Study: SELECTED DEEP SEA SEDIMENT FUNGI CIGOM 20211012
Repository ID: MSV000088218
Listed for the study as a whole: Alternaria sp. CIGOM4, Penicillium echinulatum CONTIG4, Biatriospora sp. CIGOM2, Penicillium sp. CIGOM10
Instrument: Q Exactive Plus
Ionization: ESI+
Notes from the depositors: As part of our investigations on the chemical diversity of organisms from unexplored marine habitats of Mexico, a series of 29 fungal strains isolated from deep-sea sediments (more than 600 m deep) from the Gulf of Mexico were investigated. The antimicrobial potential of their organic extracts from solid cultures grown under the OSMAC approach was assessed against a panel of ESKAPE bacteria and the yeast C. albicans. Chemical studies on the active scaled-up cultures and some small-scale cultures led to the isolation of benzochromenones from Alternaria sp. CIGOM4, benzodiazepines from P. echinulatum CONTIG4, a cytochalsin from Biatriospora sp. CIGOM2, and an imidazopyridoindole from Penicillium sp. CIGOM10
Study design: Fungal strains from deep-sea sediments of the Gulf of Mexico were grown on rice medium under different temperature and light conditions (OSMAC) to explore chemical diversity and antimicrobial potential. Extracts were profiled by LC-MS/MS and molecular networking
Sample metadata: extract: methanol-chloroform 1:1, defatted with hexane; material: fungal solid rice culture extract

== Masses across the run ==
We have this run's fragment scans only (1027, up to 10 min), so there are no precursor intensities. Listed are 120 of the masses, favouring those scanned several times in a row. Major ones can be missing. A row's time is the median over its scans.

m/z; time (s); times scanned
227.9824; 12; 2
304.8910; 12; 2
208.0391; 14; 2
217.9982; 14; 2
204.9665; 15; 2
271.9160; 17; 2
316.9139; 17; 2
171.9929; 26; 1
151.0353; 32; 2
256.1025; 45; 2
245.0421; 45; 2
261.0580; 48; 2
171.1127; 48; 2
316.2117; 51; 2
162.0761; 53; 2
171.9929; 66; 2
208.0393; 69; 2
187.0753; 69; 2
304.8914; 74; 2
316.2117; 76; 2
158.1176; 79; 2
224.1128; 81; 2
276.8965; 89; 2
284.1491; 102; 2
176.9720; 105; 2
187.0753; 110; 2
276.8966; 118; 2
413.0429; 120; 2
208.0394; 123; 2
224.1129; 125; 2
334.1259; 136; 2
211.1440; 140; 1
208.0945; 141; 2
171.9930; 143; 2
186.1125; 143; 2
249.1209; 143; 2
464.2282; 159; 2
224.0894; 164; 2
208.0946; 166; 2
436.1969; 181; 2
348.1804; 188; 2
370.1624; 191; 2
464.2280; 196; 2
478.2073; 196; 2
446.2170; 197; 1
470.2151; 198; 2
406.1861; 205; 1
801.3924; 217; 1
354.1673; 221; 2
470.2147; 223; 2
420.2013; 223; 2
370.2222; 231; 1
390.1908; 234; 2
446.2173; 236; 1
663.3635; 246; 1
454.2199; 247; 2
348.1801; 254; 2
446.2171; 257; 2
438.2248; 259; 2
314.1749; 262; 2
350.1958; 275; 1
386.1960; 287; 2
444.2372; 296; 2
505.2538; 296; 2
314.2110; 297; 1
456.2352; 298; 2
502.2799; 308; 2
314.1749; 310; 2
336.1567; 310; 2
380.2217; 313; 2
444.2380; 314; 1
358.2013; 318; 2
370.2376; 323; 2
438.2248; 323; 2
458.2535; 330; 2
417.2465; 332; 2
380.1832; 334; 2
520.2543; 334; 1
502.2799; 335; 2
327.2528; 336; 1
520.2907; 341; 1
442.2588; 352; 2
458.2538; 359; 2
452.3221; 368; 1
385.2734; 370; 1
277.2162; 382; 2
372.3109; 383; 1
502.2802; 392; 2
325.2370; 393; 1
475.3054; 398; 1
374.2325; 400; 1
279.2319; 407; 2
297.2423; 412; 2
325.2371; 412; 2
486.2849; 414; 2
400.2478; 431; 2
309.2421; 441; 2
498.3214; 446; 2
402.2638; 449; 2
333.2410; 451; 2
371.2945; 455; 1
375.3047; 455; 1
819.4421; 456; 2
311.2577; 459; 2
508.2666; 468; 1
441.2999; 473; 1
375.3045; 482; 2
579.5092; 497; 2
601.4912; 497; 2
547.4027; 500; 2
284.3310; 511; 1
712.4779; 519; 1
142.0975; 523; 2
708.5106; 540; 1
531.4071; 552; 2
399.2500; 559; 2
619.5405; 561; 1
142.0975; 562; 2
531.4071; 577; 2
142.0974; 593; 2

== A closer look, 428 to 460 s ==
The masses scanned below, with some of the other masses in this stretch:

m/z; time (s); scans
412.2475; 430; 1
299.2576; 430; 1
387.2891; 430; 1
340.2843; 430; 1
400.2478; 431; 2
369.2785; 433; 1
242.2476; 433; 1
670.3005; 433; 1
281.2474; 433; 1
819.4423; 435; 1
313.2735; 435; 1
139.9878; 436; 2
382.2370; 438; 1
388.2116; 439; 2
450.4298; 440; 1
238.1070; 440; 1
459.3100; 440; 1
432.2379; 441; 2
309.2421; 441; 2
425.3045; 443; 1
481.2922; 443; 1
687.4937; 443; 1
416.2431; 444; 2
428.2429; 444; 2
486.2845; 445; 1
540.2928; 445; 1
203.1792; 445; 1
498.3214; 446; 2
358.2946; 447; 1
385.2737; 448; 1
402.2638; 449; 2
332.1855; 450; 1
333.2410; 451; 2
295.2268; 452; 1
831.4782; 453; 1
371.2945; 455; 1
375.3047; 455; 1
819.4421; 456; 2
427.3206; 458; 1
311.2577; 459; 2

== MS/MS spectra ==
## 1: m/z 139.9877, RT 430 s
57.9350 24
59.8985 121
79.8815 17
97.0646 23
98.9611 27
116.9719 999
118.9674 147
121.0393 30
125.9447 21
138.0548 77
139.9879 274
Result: Likely inorganic or metal-containing ion.

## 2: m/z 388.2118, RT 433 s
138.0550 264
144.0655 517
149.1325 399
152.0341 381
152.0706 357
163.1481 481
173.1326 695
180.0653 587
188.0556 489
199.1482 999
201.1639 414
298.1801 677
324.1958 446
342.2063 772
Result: Ion formula C22H30NO5+; adduct and structure open.
Peak assignments:
  342.2063: C21H28NO3+ (CH2O2 lost)
  324.1958: C21H26NO2+ (CH2O2 + H2O lost)
  298.1801: C19H24NO2+ (C3H6O3 lost)
  201.1639: C15H21+
  199.1482: C15H19+
  188.0556: C7H10NO5+
  180.0653: C9H10NO3+
  163.1481: C12H19+
  152.0706: C8H10NO2+
  152.0341: C7H6NO3+
  149.1325: C11H17+
  144.0655: C6H10NO3+
  138.0550: C7H8NO2+

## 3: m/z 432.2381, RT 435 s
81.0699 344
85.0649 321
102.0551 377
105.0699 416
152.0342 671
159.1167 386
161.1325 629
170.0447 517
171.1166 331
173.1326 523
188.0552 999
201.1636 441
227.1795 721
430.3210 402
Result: Ion C24H34NO6+, likely [M+H]+ of C24H33NO6; structure open.
Peak assignments:
  227.1795: C17H23+
  201.1636: C15H21+
  188.0552: C7H10NO5+
  171.1166: C13H15+
  170.0447: C7H8NO4+
  152.0342: C7H6NO3+
  105.0699: C8H9+
  102.0551: C4H8NO2+
  85.0649: C5H9O+
  81.0699: C6H9+

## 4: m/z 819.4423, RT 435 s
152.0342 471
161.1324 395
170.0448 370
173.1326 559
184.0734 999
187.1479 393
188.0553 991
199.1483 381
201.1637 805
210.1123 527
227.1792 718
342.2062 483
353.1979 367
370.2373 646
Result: By mass alone: 170.0448 C7H8NO4+.

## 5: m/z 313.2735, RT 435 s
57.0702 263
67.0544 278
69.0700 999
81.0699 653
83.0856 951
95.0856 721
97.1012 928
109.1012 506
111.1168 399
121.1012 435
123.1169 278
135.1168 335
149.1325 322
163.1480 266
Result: Ion formula C19H37O3+; adduct and structure open. Class: Fatty Acyls.
Peak assignments:
  163.1480: C12H19+
  149.1325: C11H17+
  135.1168: C10H15+
  123.1169: C9H15+
  121.1012: C9H13+
  111.1168: C8H15+
  109.1012: C8H13+
  97.1012: C7H13+
  95.0856: C7H11+
  83.0856: C6H11+
  81.0699: C6H9+
  69.0700: C5H9+
  67.0544: C5H7+
  57.0702: C4H9+

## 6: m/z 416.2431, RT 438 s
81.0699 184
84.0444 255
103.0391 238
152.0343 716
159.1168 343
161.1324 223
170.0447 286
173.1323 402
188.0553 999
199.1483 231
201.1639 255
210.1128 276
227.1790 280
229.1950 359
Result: Ion formula C24H34NO5+; adduct and structure open.
Peak assignments:
  229.1950: C17H25+
  227.1790: C17H23+
  210.1128: C11H16NO3+
  201.1639: C15H21+
  199.1483: C15H19+
  188.0553: C7H10NO5+
  170.0447: C7H8NO4+
  152.0343: C7H6NO3+
  103.0391: C4H7O3+
  84.0444: C4H6NO+
  81.0699: C6H9+

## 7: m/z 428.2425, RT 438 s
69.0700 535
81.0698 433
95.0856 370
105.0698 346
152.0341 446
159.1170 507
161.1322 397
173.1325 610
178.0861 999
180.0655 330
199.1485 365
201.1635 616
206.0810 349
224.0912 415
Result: Ion C25H34NO5+, likely [M+H]+ of C25H33NO5; structure open.
Peak assignments:
  224.0912: C11H14NO4+
  206.0810: C11H12NO3+
  201.1635: C15H21+
  199.1485: C15H19+
  180.0655: C9H10NO3+
  178.0861: C10H12NO2+
  152.0341: C7H6NO3+
  105.0698: C8H9+
  95.0856: C7H11+
  81.0698: C6H9+
  69.0700: C5H9+
Possible structures for C25H33NO5 [M+H]+ (probability):
  Pyrenosetin C, CC(=O)C=CC1C2C(C)=CC3CC(C)CCC3C2(C)C(=O)C12C(=O)C(CO)N(C)C2=O: 0.06
  Neopestalotin B, CC=CC1C(C)=CC2CC(COC(C)=O)CCC2C1(C)C(=O)C1=C(O)C(=CC)NC1=O: 0.04
  CC=CC=CC1C=CC2CC(C)CCC2C1(C)C(O)=C1C(=O)NC(CCC(=O)O)C1=O (in silico): 0.03
  none of these: 0.87

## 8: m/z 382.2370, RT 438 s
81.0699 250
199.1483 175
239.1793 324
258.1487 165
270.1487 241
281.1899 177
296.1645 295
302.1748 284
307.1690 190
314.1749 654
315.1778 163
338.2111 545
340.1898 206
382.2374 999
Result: Ion formula C24H32NO3+; adduct and structure open.
Peak assignments:
  382.2374: C24H32NO3+ (precursor)
  340.1898: C21H26NO3+ (C3H6 lost)
  338.2111: C22H28NO2+ (C2H4O lost)
  314.1749: C19H24NO3+ (C5H8 lost)
  307.1690: C21H23O2+ (C3H9NO lost)
  302.1748: C18H24NO3+ (C6H8 lost)
  296.1645: C19H22NO2+ (C5H10O lost)
  281.1899: C20H25O+
  270.1487: C17H20NO2+
  258.1487: C16H20NO2+
  239.1793: C18H23+
  199.1483: C15H19+
  81.0699: C6H9+

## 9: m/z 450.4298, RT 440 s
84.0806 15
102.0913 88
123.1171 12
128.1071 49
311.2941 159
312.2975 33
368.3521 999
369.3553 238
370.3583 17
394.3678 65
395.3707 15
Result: Ion formula C29H56NO2+; adduct and structure open.
Peak assignments:
  394.3678: C25H48NO2+ (C4H8 lost)
  368.3521: C23H46NO2+ (C6H10 lost)
  311.2941: C20H39O2+
  128.1071: C7H14NO+
  102.0913: C5H12NO+

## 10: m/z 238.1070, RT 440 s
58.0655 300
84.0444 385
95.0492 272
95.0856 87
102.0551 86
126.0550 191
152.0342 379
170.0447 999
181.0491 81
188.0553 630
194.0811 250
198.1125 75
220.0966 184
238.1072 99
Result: Ion C12H16NO4+, likely [M+H]+ of C12H15NO4; structure open.
Peak assignments:
  238.1072: C12H16NO4+ (precursor)
  220.0966: C12H14NO3+ (H2O lost)
  194.0811: C10H12NO3+ (C2H4O lost)
  181.0491: C9H9O4+ (C3H7N lost)
  170.0447: C7H8NO4+ (C5H8 lost)
  152.0342: C7H6NO3+ (C5H10O lost)
  126.0550: C6H8NO2+
  102.0551: C4H8NO2+
  95.0856: C7H11+
  95.0492: C6H7O+
  84.0444: C4H6NO+
  58.0655: C3H8N+

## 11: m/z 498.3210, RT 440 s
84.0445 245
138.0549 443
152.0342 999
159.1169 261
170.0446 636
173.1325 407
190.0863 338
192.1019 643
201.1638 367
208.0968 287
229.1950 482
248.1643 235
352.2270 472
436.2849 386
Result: Ion formula C30H44NO5+; adduct and structure open.
Peak assignments:
  436.2849: C28H38NO3+ (C2H6O2 lost)
  352.2270: C23H30NO2+
  248.1643: C15H22NO2+
  229.1950: C17H25+
  208.0968: C11H14NO3+
  201.1638: C15H21+
  192.1019: C11H14NO2+
  190.0863: C11H12NO2+
  170.0446: C7H8NO4+
  152.0342: C7H6NO3+
  138.0549: C7H8NO2+
  84.0445: C4H6NO+

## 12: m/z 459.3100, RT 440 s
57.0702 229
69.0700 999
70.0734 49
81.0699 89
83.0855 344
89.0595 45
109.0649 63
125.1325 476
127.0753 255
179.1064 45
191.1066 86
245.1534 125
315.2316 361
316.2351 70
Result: Ion formula C28H43O5+; adduct and structure open. Class: Prenol lipids.
Peak assignments:
  315.2316: C21H31O2+
  245.1534: C16H21O2+
  191.1066: C12H15O2+
  179.1064: C11H15O2+
  127.0753: C7H11O2+
  125.1325: C9H17+
  109.0649: C7H9O+
  83.0855: C6H11+
  81.0699: C6H9+
  69.0700: C5H9+
  57.0702: C4H9+

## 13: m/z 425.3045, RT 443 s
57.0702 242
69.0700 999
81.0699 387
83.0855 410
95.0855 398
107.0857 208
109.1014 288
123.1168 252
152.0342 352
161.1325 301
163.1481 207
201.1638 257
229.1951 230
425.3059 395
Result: By mass alone: 163.1481 C12H19+, 123.1168 C9H15+, 109.1014 C8H13+, 107.0857 C8H11+, 95.0855 C7H11+, 83.0855 C6H11+, 81.0699 C6H9+, 69.0700 C5H9+, 57.0702 C4H9+.

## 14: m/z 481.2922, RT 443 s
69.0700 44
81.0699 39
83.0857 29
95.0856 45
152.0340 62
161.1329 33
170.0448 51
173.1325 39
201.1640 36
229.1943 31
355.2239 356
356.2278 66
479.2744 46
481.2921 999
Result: Tentatively Chaxine B, CC(C)C(C)C=CC(C)C1CCC2C(=CC(=O)OC3(C)CCC(O)CC3=O)C(=O)CCC21C or a related isomer (C28H42O5, [M+Na]+). Class: Prenol lipids. This ion alone may not settle the call.
Peak assignments:
  481.2921: C28H42NaO5+ (precursor)
  355.2239: C21H32NaO3+
  229.1943: C17H25+
  201.1640: C15H21+
  95.0856: C7H11+
  83.0857: C6H11+
  81.0699: C6H9+
  69.0700: C5H9+

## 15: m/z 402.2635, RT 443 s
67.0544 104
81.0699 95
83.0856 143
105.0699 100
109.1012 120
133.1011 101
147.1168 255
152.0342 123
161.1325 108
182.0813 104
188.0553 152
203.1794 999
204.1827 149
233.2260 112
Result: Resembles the [M+H]+ spectrum of Altersetin (CC=CC=CC1C=CC2CC(C)CCC2C1(C)C(O)=C1C(=O)C(C(C)O)N=C1O, m/z 400.2482); the precursor differs by +H2. So [M+H]+ of C24H35NO4. The scaffold is a hypothesis.
Peak assignments:
  203.1794: C15H23+
  182.0813: C9H12NO3+
  152.0342: C7H6NO3+
  147.1168: C11H15+
  133.1011: C10H13+
  109.1012: C8H13+
  105.0699: C8H9+
  83.0856: C6H11+
  81.0699: C6H9+

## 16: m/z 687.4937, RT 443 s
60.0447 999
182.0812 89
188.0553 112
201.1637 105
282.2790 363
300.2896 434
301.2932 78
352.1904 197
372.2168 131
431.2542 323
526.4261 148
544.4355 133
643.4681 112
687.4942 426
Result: Tentative formulas, best first: C40H67N2O7+ 0.85. Top candidate: [M+H]+ of C40H66N2O7. Under C40H67N2O7+: peaks explained: 643.4681 C38H63N2O6+, 544.4355 C34H58NO4+, 526.4261 C34H56NO3+, 431.2542 C24H35N2O5+, 372.2168 C22H30NO4+, 352.1904 C22H26NO3+, 300.2896 C18H38NO2+, 282.2790 C18H36NO+, 201.1637 C15H21+, 188.0553 C7H10NO5+, 182.0812 C9H12NO3+, 60.0447 C2H6NO+.

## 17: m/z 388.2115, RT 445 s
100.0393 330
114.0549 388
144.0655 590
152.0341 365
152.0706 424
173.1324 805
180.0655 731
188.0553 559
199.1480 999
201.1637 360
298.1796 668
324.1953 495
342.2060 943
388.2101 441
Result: Ion formula C22H30NO5+; adduct and structure open.
Peak assignments:
  388.2101: C22H30NO5+ (precursor)
  342.2060: C21H28NO3+ (CH2O2 lost)
  324.1953: C21H26NO2+ (CH2O2 + H2O lost)
  298.1796: C19H24NO2+ (C3H6O3 lost)
  201.1637: C15H21+
  199.1480: C15H19+
  188.0553: C7H10NO5+
  180.0655: C9H10NO3+
  152.0706: C8H10NO2+
  152.0341: C7H6NO3+
  144.0655: C6H10NO3+
  114.0549: C5H8NO2+
  100.0393: C4H6NO2+

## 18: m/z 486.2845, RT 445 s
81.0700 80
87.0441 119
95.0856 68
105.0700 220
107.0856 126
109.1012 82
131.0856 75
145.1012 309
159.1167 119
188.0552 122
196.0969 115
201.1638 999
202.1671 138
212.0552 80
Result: Ion formula C28H40NO6+; adduct and structure open.
Peak assignments:
  212.0552: C9H10NO5+
  201.1638: C15H21+
  196.0969: C10H14NO3+
  188.0552: C7H10NO5+
  145.1012: C11H13+
  131.0856: C10H11+
  109.1012: C8H13+
  107.0856: C8H11+
  105.0700: C8H9+
  95.0856: C7H11+
  87.0441: C4H7O2+
  81.0700: C6H9+

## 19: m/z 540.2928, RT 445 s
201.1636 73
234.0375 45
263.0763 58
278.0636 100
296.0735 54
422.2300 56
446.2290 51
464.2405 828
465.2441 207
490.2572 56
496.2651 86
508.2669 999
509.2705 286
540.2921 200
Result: Ion formula probably C29H43NNaO7+.
Peak assignments:
  540.2921: C29H43NNaO7+ (precursor)
  508.2669: C28H39NNaO6+ (CH4O lost)
  464.2405: C26H35NNaO5+ (C3H8O2 lost)
  422.2300: C24H33NNaO4+
  296.0735: C11H15NNaO7+
  278.0636: C11H13NNaO6+
  234.0375: C9H9NNaO5+
  201.1636: C15H21+

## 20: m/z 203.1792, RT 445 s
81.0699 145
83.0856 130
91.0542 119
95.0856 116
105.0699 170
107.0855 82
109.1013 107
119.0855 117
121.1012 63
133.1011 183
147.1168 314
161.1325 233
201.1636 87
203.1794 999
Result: Ion formula C15H23+; adduct and structure open.
Peak assignments:
  203.1794: C15H23+ (precursor)
  147.1168: C11H15+ (C4H8 lost)
  133.1011: C10H13+ (C5H10 lost)
  121.1012: C9H13+ (C6H10 lost)
  119.0855: C9H11+ (C6H12 lost)
  109.1013: C8H13+ (C7H10 lost)
  107.0855: C8H11+ (C7H12 lost)
  105.0699: C8H9+ (C7H14 lost)
  95.0856: C7H11+
  91.0542: C7H7+
  83.0856: C6H11+
  81.0699: C6H9+

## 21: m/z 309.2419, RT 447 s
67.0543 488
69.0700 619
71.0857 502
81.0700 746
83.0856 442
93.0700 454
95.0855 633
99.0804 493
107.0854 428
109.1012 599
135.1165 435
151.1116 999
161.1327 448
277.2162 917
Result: Probably FA 18:3;O methyl ester, C19H32O3, as [M+H]+.
Peak assignments:
  277.2162: C18H29O2+ (CH4O lost)
  151.1116: C10H15O+
  135.1165: C10H15+
  109.1012: C8H13+
  107.0854: C8H11+
  99.0804: C6H11O+
  95.0855: C7H11+
  93.0700: C7H9+
  83.0856: C6H11+
  81.0700: C6H9+
  71.0857: C5H11+
  69.0700: C5H9+
  67.0543: C5H7+

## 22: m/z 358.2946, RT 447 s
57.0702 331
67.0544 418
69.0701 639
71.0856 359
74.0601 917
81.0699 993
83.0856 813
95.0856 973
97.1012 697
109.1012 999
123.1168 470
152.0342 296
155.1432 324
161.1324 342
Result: Ion formula C20H40NO4+; adduct and structure open.
Peak assignments:
  155.1432: C10H19O+
  123.1168: C9H15+
  109.1012: C8H13+
  97.1012: C7H13+
  95.0856: C7H11+
  83.0856: C6H11+
  81.0699: C6H9+
  74.0601: C3H8NO+
  71.0856: C5H11+
  69.0701: C5H9+
  67.0544: C5H7+
  57.0702: C4H9+

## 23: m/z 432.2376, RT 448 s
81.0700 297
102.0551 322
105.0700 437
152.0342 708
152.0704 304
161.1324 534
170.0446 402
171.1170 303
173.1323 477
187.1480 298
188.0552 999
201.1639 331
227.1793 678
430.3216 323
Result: Ion C24H34NO6+, likely [M+H]+ of C24H33NO6; structure open.
Peak assignments:
  227.1793: C17H23+
  201.1639: C15H21+
  188.0552: C7H10NO5+
  187.1480: C14H19+
  171.1170: C13H15+
  170.0446: C7H8NO4+
  152.0704: C8H10NO2+
  152.0342: C7H6NO3+
  105.0700: C8H9+
  102.0551: C4H8NO2+
  81.0700: C6H9+

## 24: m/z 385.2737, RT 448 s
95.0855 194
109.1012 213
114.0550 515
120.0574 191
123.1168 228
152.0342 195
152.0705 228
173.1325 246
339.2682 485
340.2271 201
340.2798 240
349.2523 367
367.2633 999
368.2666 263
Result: Ion formula C25H37O3+; adduct and structure open.
Peak assignments:
  367.2633: C25H35O2+ (H2O lost)
  349.2523: C25H33O+ (2 H2O lost)
  339.2682: C24H35O+ (CH2O2 lost)
  123.1168: C9H15+
  120.0574: C8H8O+•
  109.1012: C8H13+
  95.0855: C7H11+

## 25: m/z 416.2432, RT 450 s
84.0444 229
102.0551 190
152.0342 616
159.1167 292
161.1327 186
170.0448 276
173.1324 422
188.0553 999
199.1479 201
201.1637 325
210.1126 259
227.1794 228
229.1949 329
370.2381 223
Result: Ion C24H34NO5+, likely [M+H]+ of C24H33NO5; structure open.
Peak assignments:
  370.2381: C23H32NO3+ (CH2O2 lost)
  229.1949: C17H25+
  227.1794: C17H23+
  210.1126: C11H16NO3+
  201.1637: C15H21+
  199.1479: C15H19+
  188.0553: C7H10NO5+
  170.0448: C7H8NO4+
  152.0342: C7H6NO3+
  102.0551: C4H8NO2+
  84.0444: C4H6NO+

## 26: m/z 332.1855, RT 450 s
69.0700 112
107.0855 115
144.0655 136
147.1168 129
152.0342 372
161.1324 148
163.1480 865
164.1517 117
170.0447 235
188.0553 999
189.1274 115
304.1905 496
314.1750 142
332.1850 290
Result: Ion formula C19H26NO4+; adduct and structure open.
Peak assignments:
  332.1850: C19H26NO4+ (precursor)
  314.1750: C19H24NO3+ (H2O lost)
  304.1905: C18H26NO3+ (CO lost)
  189.1274: C13H17O+
  170.0447: C7H8NO4+
  163.1480: C12H19+
  152.0342: C7H6NO3+
  147.1168: C11H15+
  144.0655: C6H10NO3+
  107.0855: C8H11+
  69.0700: C5H9+

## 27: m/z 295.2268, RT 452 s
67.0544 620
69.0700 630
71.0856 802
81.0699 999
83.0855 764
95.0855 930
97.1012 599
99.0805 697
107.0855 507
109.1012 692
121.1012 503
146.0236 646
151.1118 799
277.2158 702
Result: Ion C18H31O3+, likely [M+H]+ of C18H30O3; structure open. Class: Fatty Acyls.
Peak assignments:
  277.2158: C18H29O2+ (H2O lost)
  151.1118: C10H15O+
  121.1012: C9H13+
  109.1012: C8H13+
  107.0855: C8H11+
  99.0805: C6H11O+
  97.1012: C7H13+
  95.0855: C7H11+
  83.0855: C6H11+
  81.0699: C6H9+
  71.0856: C5H11+
  69.0700: C5H9+
  67.0544: C5H7+

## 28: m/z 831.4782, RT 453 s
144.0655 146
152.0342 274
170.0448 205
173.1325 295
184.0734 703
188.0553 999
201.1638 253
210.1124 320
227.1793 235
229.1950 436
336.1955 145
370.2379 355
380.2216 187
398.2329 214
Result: By mass alone: 170.0448 C7H8NO4+, 144.0655 C6H10NO3+.

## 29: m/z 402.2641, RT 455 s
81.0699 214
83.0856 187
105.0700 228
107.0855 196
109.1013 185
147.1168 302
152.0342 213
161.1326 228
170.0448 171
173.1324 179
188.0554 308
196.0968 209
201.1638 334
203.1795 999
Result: Ion C24H36NO4+, likely [M+H]+ of C24H35NO4; structure open.
Peak assignments:
  203.1795: C15H23+
  201.1638: C15H21+
  196.0968: C10H14NO3+
  170.0448: C7H8NO4+
  152.0342: C7H6NO3+
  147.1168: C11H15+
  109.1013: C8H13+
  107.0855: C8H11+
  105.0700: C8H9+
  83.0856: C6H11+
  81.0699: C6H9+
Possible structures for C24H35NO4 [M+H]+ (probability):
  CC=CC=CC1CCC2CC(C)CCC2C1(C)C(O)=C1C(=O)NC(C(C)O)C1=O: 0.26
  CC=CC1C=CC2(C)CC(C)CCC2(C)C1(C)C(O)=C1C(=O)NC(C(C)O)C1=O: 0.05
  none of these: 0.69

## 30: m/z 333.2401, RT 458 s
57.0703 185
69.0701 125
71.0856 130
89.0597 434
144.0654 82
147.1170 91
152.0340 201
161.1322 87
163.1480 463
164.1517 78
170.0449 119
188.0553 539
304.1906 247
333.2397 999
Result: Ion C19H34NaO3+, likely [M+Na]+ of C19H34O3; structure open. This ion alone may not settle the call.
Peak assignments:
  333.2397: C19H34NaO3+ (precursor)
  163.1480: C12H19+
  147.1170: C11H15+
  71.0856: C5H11+
  69.0701: C5H9+
  57.0703: C4H9+

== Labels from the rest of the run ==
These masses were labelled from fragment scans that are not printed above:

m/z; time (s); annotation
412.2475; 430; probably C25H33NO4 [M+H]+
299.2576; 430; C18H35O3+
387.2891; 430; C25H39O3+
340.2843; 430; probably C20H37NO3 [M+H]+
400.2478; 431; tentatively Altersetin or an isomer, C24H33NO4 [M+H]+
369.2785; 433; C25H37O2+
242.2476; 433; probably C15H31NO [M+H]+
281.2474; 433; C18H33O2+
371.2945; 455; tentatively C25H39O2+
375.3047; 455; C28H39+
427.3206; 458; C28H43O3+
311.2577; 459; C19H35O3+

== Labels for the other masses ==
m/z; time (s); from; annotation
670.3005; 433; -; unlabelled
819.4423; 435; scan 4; unlabelled
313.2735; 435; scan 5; C19H37O3+
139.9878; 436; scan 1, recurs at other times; probably an inorganic or metal-containing ion (perhaps background, or a peak's tail)
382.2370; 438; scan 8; C24H32NO3+
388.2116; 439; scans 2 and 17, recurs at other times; C22H30NO5+ (perhaps background, or a peak's tail)
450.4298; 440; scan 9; C29H56NO2+
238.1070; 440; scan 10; probably C12H15NO4 [M+H]+
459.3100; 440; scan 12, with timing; probably [M+H]+ of the molecule that gives 481.2922 (tentatively Chaxine B or an isomer)
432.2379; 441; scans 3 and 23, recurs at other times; probably C24H33NO6 [M+H]+ (perhaps background, or a peak's tail)
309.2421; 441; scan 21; likely FA 18:3;O methyl ester, C19H32O3 [M+H]+
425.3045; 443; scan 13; unlabelled
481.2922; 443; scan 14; tentatively Chaxine B or an isomer, C28H42O5 [M+Na]+
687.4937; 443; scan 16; unlabelled
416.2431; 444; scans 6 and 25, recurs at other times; probably C24H33NO5 [M+H]+ (perhaps background, or a peak's tail)
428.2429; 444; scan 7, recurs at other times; probably C25H33NO5 [M+H]+ (perhaps background, or a peak's tail)
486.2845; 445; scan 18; C28H40NO6+
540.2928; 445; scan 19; tentatively C29H43NNaO7+
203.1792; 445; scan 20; C15H23+
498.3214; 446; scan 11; C30H44NO5+
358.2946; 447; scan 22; C20H40NO4+
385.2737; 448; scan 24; C25H37O3+
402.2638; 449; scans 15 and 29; probably C24H35NO4 [M+H]+
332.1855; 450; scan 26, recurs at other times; C19H26NO4+ (perhaps background, or a peak's tail)
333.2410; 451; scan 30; probably C19H34O3 [M+Na]+
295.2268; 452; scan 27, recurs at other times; probably C18H30O3 [M+H]+ (perhaps background, or a peak's tail)
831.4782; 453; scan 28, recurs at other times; unlabelled (perhaps background, or a peak's tail)
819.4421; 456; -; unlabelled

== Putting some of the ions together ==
- At 443 s, 2 masses probably come from one molecule, tentatively Chaxine B or an isomer (C28H42O5): 481.2922 [M+Na]+ and 459.3100 [M+H]+.